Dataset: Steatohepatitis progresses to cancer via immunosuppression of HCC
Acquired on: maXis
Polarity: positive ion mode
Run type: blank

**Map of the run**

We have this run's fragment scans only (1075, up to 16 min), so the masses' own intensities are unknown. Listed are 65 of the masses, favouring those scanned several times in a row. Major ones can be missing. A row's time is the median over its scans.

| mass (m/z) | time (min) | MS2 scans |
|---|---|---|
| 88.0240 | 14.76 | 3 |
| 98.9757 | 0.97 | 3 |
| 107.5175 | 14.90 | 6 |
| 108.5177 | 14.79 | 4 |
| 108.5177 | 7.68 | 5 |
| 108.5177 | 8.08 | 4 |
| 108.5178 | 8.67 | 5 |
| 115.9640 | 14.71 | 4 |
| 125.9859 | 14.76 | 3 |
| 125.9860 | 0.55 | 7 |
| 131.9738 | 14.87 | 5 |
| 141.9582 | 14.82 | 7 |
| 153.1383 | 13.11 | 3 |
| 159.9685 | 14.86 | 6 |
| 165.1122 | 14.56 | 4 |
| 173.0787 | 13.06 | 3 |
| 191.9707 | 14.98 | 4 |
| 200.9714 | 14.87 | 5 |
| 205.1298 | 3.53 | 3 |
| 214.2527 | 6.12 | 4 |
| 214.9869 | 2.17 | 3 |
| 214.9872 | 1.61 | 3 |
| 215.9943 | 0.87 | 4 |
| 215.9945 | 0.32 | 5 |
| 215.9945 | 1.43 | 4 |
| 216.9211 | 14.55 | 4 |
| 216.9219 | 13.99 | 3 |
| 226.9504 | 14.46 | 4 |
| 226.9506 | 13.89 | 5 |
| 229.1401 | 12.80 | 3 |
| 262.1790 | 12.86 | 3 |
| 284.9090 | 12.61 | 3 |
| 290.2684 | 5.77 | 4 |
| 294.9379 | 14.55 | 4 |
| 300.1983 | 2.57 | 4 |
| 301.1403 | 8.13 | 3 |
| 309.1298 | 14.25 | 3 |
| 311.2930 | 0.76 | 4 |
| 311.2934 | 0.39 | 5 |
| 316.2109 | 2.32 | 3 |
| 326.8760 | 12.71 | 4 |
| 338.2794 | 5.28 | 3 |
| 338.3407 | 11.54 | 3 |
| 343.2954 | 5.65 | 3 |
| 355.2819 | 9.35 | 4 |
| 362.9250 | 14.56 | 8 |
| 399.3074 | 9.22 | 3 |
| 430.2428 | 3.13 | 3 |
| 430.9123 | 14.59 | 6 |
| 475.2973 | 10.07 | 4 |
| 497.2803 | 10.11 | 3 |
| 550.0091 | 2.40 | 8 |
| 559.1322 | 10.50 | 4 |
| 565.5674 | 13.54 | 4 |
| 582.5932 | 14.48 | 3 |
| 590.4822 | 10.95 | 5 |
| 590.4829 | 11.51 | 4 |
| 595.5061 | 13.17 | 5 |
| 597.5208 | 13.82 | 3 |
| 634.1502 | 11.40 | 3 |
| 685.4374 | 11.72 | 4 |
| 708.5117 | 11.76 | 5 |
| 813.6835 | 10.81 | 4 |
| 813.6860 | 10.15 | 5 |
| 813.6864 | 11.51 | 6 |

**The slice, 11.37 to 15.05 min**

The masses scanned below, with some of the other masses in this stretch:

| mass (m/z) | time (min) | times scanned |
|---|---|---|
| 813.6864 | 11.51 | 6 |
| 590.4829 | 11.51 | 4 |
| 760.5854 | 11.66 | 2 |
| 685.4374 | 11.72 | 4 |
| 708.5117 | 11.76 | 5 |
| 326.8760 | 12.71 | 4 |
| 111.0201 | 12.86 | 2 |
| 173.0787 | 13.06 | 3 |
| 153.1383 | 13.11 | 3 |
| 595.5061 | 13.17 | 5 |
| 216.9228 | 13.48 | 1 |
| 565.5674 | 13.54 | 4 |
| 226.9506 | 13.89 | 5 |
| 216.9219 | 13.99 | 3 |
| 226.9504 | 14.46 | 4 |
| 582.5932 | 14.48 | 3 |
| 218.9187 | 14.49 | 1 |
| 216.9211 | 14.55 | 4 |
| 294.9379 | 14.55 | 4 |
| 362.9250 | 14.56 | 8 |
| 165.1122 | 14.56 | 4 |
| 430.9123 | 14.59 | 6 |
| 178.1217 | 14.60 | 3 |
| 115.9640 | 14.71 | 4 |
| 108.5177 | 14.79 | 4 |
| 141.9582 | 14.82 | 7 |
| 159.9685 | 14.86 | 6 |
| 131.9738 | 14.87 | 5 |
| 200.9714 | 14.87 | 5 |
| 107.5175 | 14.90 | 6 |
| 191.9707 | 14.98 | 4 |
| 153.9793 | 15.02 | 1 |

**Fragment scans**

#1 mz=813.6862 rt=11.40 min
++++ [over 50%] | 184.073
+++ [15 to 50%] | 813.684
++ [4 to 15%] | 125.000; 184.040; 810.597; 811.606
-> Lipid: SM 42:2;O2 (C47H93N2O6P, [M+H]+).
Peak formulas, by exact mass: 813.684 C47H94N2O6P+ (precursor); 184.073 C5H15NO4P+; 184.040 C11H6NO2+; 125.000 C2H6O4P+

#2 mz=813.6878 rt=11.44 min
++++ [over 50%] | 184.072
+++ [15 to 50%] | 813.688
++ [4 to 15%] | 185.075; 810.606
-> SM 42:2;O2, C47H93N2O6P, [M+H]+; sphingomyelin by its class-specific fragments.
Peak formulas, by exact mass: 813.688 C47H94N2O6P+ (precursor); 184.072 C5H15NO4P+

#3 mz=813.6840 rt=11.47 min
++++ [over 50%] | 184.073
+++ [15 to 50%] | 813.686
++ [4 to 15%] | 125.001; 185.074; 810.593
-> [M+H]+ of SM 42:2;O2, C47H93N2O6P (rule-based lipid annotation).
Peak formulas, by exact mass: 813.686 C47H94N2O6P+ (precursor); 184.073 C5H15NO4P+; 125.001 C2H6O4P+

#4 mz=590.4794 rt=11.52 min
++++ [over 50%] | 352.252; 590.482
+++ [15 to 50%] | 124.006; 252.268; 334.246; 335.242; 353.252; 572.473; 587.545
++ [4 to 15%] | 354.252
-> Best ion formula, uncertain: C33H68NO5S+. A better scan would help confirm this.
Chance of each structure for C33H67NO5S [M+H]+: 2-(hexadecanoylamino)-3-hydroxyheptadecane-1-sulfonic acid, CCCCCCCCCCCCCCCC(=O)NC(CS(=O)(=O)O)C(O)CCCCCCCCCCCCCC: 28%; something else: 72%
Peak formulas, by exact mass: 590.482 C33H68NO5S+ (precursor); 572.473 C33H66NO4S+ (H2O lost); 352.252 C17H38NO4S+; 252.268 C17H34N+; 124.006 C2H6NO3S+

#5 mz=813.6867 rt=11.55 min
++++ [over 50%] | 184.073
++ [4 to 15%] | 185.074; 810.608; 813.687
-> SM 42:2;O2, C47H93N2O6P, [M+H]+; sphingomyelin by its class-specific fragments.
Peak formulas, by exact mass: 813.687 C47H94N2O6P+ (precursor); 184.073 C5H15NO4P+

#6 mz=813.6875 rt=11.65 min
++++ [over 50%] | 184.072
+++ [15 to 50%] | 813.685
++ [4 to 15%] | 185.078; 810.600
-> Lipid: SM 42:2;O2 (C47H93N2O6P, [M+H]+). Sum composition; the individual chains are not resolved.
Peak formulas, by exact mass: 813.685 C47H94N2O6P+ (precursor); 184.072 C5H15NO4P+

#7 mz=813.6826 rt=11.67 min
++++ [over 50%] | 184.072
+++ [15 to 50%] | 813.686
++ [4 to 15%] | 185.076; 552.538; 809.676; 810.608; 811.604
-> SM 42:2;O2, C47H93N2O6P, [M+H]+; sphingomyelin by its class-specific fragments.
Peak formulas, by exact mass: 813.686 C47H94N2O6P+ (precursor); 552.538 C35H70NO3+; 184.072 C5H15NO4P+

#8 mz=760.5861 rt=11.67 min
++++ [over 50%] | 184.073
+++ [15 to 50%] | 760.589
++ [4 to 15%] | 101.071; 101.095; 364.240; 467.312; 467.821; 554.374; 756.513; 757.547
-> Fragments are those of a phosphatidylcholine. Mass fits PC 34:1, C42H82NO8P, as [M+H]+. Only the total of carbons and double bonds is known.
Peak formulas, by exact mass: 760.589 C42H83NO8P+ (precursor); 467.312 C23H48O7P+; 184.073 C5H15NO4P+; 101.095 C6H13O+

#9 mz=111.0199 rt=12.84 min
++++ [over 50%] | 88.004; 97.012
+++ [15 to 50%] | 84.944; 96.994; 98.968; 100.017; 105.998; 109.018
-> Best ion formula, uncertain: C2H8O3P+. A better scan would help confirm this. Much of the strong signal is not assigned to this ion.

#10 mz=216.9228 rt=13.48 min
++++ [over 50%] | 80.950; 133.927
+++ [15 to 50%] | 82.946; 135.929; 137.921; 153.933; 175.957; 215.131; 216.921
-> Probably not a sample metabolite as such: salt cluster ion, C2O2ClF3Na3+. A better scan would help confirm this.

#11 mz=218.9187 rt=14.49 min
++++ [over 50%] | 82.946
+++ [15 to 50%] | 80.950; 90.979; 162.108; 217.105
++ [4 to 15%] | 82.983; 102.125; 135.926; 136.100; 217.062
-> Reads as inorganic or metal-containing ion.

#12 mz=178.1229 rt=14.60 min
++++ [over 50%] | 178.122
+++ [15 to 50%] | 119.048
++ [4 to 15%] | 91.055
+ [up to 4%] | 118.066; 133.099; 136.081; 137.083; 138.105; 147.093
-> Ion C11H16NO+, likely [M+H]+ of C11H15NO; structure open.
Peak formulas, by exact mass: 178.122 C11H16NO+ (precursor); 119.048 C8H7O+ (C3H9N lost); 118.066 C8H8N+ (C3H8O lost); 91.055 C7H7+ (C4H9NO lost)

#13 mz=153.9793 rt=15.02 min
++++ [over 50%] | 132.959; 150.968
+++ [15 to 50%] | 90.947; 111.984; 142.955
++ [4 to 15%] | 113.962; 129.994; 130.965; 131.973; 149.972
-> Reads as inorganic or metal-containing ion.

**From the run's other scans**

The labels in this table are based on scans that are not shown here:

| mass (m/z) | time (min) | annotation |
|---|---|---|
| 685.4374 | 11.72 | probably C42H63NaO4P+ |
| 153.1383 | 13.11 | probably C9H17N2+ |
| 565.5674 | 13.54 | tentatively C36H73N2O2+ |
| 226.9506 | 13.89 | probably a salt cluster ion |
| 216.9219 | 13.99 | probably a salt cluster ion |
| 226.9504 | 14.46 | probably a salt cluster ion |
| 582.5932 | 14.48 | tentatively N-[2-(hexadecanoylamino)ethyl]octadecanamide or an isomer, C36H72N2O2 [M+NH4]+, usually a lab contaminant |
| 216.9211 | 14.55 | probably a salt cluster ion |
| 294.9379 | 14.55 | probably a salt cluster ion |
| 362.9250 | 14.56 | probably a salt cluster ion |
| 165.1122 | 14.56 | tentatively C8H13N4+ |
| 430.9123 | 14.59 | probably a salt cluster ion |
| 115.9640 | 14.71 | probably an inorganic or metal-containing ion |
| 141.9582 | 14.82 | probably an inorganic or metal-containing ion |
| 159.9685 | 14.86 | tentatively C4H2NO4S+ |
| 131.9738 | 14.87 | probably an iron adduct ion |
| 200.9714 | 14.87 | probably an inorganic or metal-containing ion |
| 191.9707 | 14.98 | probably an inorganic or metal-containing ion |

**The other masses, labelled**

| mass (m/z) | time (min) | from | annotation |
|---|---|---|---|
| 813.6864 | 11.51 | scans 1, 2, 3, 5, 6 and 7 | SM 42:2;O2, C47H93N2O6P [M+H]+ |
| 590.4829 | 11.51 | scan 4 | tentatively C33H68NO5S+ |
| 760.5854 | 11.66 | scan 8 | PC 34:1, C42H82NO8P [M+H]+ |
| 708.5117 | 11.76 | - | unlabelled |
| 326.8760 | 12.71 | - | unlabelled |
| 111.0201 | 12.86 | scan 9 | tentatively C2H8O3P+ (the spectrum may be mixed) |
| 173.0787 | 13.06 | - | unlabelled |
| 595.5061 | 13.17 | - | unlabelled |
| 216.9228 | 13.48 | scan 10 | probably a salt cluster ion |
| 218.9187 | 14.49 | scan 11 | probably an inorganic or metal-containing ion |
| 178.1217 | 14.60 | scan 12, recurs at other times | probably C11H15NO [M+H]+ (perhaps background, or a peak's tail) |
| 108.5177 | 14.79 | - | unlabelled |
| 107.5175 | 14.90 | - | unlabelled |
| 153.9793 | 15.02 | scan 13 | probably an inorganic or metal-containing ion |